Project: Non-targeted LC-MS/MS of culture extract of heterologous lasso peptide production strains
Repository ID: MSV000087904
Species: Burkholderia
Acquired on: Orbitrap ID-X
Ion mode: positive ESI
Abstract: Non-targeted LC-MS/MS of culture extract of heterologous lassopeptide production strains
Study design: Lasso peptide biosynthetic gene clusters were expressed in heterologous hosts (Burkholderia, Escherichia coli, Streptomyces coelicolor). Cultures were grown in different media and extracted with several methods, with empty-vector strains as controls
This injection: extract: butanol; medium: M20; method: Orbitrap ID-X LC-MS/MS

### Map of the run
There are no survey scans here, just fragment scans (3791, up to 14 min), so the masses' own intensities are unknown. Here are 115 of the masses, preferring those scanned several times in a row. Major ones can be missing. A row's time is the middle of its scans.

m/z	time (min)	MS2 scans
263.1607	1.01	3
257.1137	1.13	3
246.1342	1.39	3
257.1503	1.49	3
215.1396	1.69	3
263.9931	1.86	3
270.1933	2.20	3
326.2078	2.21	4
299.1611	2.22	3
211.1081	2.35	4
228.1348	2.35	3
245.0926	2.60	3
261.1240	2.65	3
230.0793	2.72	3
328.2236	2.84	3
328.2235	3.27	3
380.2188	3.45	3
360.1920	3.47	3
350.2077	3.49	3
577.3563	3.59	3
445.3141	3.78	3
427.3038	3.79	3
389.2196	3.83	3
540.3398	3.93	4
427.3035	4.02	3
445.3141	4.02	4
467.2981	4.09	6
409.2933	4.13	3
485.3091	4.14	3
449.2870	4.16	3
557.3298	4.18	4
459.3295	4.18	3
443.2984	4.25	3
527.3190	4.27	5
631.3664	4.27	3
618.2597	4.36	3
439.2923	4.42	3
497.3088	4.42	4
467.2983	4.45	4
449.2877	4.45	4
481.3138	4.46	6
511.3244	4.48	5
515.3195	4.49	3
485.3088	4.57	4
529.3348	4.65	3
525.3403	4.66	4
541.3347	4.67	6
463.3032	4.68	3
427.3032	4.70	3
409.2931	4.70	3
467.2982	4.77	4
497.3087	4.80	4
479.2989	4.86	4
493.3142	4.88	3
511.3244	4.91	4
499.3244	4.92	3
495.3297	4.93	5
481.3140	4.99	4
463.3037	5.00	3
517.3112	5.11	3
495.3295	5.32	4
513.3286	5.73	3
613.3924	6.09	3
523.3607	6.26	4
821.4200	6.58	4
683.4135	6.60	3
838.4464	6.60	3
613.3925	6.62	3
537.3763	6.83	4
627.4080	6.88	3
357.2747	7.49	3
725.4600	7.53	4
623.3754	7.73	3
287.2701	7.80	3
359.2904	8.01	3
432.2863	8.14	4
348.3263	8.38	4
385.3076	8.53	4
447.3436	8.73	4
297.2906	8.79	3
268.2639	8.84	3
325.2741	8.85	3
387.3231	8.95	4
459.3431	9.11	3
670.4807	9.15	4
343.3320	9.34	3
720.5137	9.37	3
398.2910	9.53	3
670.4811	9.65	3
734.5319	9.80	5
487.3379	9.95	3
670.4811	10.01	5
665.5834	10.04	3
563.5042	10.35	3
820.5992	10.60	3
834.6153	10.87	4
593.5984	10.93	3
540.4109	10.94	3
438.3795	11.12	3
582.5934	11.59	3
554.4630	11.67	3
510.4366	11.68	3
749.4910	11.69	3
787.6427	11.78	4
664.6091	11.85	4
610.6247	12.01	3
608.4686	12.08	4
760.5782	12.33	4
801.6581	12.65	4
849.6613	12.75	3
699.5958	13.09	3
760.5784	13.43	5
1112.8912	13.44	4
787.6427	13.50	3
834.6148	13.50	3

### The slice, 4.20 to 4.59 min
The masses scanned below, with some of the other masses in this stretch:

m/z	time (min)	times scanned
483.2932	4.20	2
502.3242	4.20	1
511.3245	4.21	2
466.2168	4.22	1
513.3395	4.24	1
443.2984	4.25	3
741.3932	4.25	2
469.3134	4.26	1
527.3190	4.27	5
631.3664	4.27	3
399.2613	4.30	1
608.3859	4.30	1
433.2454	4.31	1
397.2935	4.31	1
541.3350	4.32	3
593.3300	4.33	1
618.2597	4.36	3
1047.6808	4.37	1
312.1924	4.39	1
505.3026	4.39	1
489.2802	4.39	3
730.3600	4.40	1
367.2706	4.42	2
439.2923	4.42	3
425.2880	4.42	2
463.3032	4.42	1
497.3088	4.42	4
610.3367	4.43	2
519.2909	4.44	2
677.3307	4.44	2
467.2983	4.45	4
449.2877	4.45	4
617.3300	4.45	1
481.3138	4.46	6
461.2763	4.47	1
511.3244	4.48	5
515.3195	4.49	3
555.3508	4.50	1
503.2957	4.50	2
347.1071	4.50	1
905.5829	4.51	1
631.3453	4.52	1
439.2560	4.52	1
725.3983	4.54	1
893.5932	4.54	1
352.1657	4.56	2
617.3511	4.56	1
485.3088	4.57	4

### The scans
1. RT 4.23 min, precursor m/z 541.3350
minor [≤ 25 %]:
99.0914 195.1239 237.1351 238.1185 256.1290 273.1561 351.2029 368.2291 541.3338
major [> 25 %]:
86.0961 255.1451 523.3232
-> Ion C25H45N6O7+, likely [M+H]+ of C25H44N6O7; structure open. Class: Polypeptides. This scan alone may not settle the call.

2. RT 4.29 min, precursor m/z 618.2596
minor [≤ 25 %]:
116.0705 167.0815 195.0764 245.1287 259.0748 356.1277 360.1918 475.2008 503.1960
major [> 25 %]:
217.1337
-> Peaks explained: 475.2008 C23H31N4O5S+, 245.1287 C14H17N2O2+, 217.1337 C13H17N2O+. Ion C29H40N5O8S+, likely [M+H]+ of C29H39N5O8S; structure open. Class: Polypeptides.
Candidates for C29H39N5O8S [M+H]+, with the chance of each: 14% CS(=O)CCC(NC(=O)C1CCC(=O)N1)C(=O)N1CCCC1C(=O)NC(Cc1ccccc1)C(=O)N1CCCC1C(=O)O (in silico); 86% other

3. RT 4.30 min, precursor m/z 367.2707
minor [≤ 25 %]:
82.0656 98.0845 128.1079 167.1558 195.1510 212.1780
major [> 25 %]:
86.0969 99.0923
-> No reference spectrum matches. Formula candidates: C19H35N4O3+, score 0.60. The first would be C19H34N4O3 as [M+H]+. Under C19H35N4O3+: fragments: 128.1079 C7H14NO+, 99.0923 C5H11N2+, 86.0969 C5H12N+, 82.0656 C5H8N+.

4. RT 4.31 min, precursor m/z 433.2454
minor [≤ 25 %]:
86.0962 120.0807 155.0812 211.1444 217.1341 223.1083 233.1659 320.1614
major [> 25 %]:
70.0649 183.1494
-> Assigned product ions: 320.1614 C16H22N3O4+, 211.1444 C11H19N2O2+, 183.1494 C10H19N2O+, 120.0807 C8H10N+, 86.0962 C5H12N+, 70.0649 C4H8N+. Ion C22H33N4O5+, likely [M+H]+ of C22H32N4O5; structure open. Class: Polypeptides.
Candidates for C22H32N4O5 [M+H]+, with the chance of each: 13% CCC(C)C(N)C(=O)N1CCCC1C(=O)NC(Cc1ccccc1)C(=O)NCC(=O)O (in silico); 7% CC(C)CC(N)C(=O)N1CCCC1C(=O)NC(Cc1ccccc1)C(=O)NCC(=O)O (in silico); 80% other

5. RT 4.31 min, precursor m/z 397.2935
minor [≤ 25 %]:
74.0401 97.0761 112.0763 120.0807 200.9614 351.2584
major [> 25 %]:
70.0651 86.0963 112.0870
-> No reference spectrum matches. Formula candidates: C19H37N6O3+, score 0.19. By mass alone: 120.0807 C8H10N+, 112.0870 C5H10N3+, 97.0761 C5H9N2+, 86.0963 C5H12N+, 70.0651 C4H8N+.

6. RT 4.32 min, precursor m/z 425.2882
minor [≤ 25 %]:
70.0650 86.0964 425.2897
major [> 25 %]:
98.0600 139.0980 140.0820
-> Ion formula C20H37N6O4+; adduct and structure open. Another ion of the same compound would help confirm this.

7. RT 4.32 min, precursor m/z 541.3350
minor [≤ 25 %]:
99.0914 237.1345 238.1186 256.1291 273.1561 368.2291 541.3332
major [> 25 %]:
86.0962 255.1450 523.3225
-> Ion C25H45N6O7+, likely [M+H]+ of C25H44N6O7; structure open. Class: Polypeptides. This scan alone may not settle the call.

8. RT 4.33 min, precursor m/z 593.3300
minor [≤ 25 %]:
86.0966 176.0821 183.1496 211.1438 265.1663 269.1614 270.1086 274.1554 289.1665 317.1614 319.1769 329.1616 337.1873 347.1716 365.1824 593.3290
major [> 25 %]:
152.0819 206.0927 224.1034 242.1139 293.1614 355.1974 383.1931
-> Best ion formula, uncertain: C26H46N6NaO8+. Another ion of the same compound would help confirm this.

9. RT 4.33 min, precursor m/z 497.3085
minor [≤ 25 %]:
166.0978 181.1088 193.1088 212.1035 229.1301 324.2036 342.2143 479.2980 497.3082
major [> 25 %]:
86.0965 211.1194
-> Fragment formulas: 479.2980 C23H39N6O5+, 229.1301 C9H17N4O3+, 211.1194 C9H15N4O2+, 86.0965 C5H12N+. Best ion formula, uncertain: C23H41N6O6+.

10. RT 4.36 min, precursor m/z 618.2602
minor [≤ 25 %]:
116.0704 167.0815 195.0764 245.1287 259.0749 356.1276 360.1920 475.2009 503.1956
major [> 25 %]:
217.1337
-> Peaks explained: 475.2009 C23H31N4O5S+, 245.1287 C14H17N2O2+, 217.1337 C13H17N2O+. Ion C29H40N5O8S+, likely [M+H]+ of C29H39N5O8S; structure open. Class: Polypeptides.
Candidates for C29H39N5O8S [M+H]+, with the chance of each: 12% CS(=O)CCC(NC(=O)C1CCC(=O)N1)C(=O)N1CCCC1C(=O)NC(Cc1ccccc1)C(=O)N1CCCC1C(=O)O (in silico); 88% other

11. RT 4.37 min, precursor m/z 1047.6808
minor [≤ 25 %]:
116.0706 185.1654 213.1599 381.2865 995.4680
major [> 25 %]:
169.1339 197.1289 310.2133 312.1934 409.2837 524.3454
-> Ion C52H91N10O12+, likely [2M+H]+ of C26H45N5O6; structure open. Class: Polypeptides. Another ion of the same compound would help confirm this.

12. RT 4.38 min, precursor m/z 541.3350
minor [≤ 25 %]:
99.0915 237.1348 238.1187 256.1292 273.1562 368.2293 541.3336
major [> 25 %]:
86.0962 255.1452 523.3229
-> Ion C25H45N6O7+, likely [M+H]+ of C25H44N6O7; structure open. Class: Polypeptides. This scan alone may not settle the call.

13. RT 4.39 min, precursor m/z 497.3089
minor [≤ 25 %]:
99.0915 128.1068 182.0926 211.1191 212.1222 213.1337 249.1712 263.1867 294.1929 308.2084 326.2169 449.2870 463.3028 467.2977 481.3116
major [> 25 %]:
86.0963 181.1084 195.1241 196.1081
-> Best ion formula, uncertain: C23H41N6O6+. This scan alone may not settle the call.

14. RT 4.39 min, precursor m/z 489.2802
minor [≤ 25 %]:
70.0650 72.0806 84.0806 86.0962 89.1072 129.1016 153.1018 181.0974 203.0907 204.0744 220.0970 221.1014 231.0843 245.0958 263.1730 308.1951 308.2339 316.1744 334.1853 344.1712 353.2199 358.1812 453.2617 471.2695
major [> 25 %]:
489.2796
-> Fragment formulas: 471.2695 C22H36N6NaO4+, 308.1951 C14H27N3NaO3+, 221.1014 C8H14N4NaO2+, 204.0744 C8H11N3NaO2+, 84.0806 C5H10N+, 72.0806 C4H10N+. Ion C22H38N6NaO5+, likely [M+Na]+ of C22H38N6O5; structure open.

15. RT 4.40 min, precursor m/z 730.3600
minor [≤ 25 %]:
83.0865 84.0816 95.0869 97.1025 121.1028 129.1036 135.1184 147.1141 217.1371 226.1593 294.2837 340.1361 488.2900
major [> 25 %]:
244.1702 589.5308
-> Ion formula C35H52N7O8S+; adduct and structure open. This scan alone may not settle the call. Much of the strong signal is not assigned to this ion.

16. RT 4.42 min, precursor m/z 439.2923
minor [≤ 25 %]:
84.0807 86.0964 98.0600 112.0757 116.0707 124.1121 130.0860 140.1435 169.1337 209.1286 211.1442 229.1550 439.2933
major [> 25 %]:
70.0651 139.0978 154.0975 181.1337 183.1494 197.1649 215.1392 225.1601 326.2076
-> Assigned product ions: 215.1392 C10H19N2O3+, 70.0651 C4H8N+. Ion C22H39N4O5+, likely [M+H]+ of C22H38N4O5; structure open. Class: Carboxylic acids and derivatives.

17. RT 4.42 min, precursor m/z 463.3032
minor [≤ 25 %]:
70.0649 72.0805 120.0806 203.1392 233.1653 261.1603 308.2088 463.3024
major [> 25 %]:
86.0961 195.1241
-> Fragments: 308.2088 C15H26N5O2+, 233.1653 C14H21N2O+, 195.1241 C9H15N4O+, 120.0806 C8H10N+, 86.0961 C5H12N+, 70.0649 C4H8N+. Best ion formula, uncertain: C23H39N6O4+.

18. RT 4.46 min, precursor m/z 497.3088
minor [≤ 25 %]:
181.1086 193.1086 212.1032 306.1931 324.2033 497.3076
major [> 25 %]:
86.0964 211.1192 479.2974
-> Assigned ions: 479.2974 C23H39N6O5+, 324.2033 C15H26N5O3+, 212.1032 C9H14N3O3+, 211.1192 C9H15N4O2+, 181.1086 C8H13N4O+, 86.0964 C5H12N+. Best ion formula, uncertain: C23H41N6O6+.

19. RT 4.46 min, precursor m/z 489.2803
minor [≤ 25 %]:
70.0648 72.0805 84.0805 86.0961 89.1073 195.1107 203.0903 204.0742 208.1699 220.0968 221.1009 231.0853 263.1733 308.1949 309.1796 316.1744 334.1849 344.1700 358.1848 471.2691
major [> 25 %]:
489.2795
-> Assigned product ions: 471.2691 C22H36N6NaO4+, 308.1949 C14H27N3NaO3+, 204.0742 C8H11N3NaO2+. Ion C22H38N6NaO5+, likely [M+Na]+ of C22H38N6O5; structure open.

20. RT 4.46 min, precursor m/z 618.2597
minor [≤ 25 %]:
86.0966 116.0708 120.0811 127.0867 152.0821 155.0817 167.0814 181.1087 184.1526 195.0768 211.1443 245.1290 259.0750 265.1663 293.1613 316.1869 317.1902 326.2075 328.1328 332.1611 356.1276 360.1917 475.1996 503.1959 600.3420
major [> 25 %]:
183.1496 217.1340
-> Ion C29H40N5O8S+, likely [M+H]+ of C29H39N5O8S; structure open. Class: Polypeptides. This scan alone may not settle the call.
Candidates for C29H39N5O8S [M+H]+, with the chance of each: 12% CS(=O)CCC(NC(=O)C1CCC(=O)N1)C(=O)N1CCCC1C(=O)NC(Cc1ccccc1)C(=O)N1CCCC1C(=O)O (in silico); 88% other

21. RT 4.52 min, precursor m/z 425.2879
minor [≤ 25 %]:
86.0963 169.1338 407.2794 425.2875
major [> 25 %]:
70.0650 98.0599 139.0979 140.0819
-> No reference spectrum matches. Formula candidates: C20H37N6O4+, score 0.79. The first would be C20H36N6O4 as [M+H]+. Under C20H37N6O4+: fragments: 140.0819 C6H10N3O+, 139.0979 C6H11N4+, 98.0599 C5H8NO+.

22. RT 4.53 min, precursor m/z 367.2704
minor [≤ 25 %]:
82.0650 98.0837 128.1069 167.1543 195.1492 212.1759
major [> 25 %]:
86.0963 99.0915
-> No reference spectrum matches. Formula candidates: C19H35N4O3+, score 0.51. The first would be C19H34N4O3 as [M+H]+. Under C19H35N4O3+: fragments: 195.1492 C11H19N2O+, 99.0915 C5H11N2+, 86.0963 C5H12N+.

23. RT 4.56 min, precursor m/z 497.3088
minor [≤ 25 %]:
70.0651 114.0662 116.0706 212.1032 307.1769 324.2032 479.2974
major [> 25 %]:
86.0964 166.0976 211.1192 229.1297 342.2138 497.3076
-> Fragments: 342.2138 C15H28N5O4+, 229.1297 C9H17N4O3+, 86.0964 C5H12N+. Ion C23H41N6O6+, likely [M+H]+ of C23H40N6O6; structure open. Class: Polypeptides.

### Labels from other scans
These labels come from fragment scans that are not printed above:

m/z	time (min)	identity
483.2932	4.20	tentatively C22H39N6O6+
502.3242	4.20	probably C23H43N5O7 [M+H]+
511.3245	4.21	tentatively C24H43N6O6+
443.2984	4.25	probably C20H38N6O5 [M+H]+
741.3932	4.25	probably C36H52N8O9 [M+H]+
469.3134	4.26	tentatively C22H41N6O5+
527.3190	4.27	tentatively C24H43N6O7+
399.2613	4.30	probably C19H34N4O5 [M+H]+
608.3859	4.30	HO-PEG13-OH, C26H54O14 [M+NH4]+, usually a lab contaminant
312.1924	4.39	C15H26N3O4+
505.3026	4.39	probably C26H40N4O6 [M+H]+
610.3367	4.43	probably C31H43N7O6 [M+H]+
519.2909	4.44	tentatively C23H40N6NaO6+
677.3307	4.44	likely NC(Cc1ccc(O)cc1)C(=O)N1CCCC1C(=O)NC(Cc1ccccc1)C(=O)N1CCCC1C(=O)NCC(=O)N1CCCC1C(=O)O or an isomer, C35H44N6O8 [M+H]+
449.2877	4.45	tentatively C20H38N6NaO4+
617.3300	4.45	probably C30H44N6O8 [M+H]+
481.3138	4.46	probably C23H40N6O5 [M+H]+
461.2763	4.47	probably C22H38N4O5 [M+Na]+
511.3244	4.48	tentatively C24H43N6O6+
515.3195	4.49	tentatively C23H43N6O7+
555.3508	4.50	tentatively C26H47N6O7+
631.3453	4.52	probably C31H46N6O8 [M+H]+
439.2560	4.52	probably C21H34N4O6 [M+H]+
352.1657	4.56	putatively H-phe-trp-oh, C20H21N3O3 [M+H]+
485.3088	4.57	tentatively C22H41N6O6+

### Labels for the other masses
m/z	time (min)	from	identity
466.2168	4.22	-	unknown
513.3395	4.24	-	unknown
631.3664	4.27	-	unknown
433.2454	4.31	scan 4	probably C22H32N4O5 [M+H]+
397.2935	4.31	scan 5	unknown
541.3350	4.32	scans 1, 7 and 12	probably C25H44N6O7 [M+H]+
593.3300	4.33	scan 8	tentatively C26H46N6NaO8+
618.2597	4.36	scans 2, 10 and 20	probably C29H39N5O8S [M+H]+
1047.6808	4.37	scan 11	probably C26H45N5O6 [2M+H]+
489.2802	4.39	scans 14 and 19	probably C22H38N6O5 [M+Na]+
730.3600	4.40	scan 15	probably C35H52N7O8S+ (the spectrum may be mixed)
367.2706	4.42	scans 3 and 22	unknown
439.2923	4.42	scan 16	probably C22H38N4O5 [M+H]+
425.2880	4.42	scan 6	probably C20H37N6O4+
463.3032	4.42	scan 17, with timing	probably [M+H-H2O]+ of the molecule that gives 481.3138 (C23H40N6O5)
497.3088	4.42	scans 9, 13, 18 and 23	probably C23H40N6O6 [M+H]+
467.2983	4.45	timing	probably [M+H]+ of the molecule that gives 489.2802 (C22H38N6O5)
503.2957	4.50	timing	probably [M+Na]+ of the molecule that gives 481.3138 (C23H40N6O5)
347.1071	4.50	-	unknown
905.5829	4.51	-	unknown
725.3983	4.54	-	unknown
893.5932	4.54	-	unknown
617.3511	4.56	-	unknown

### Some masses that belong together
- At 4.39 min, 2 masses probably come from one molecule, C22H38N6O5: 489.2802 [M+Na]+ and 467.2983 [M+H]+.
- At 4.46 min, 3 masses probably come from one molecule, C23H40N6O5: 481.3138 [M+H]+, 503.2957 [M+Na]+ and 463.3032 [M+H-H2O]+.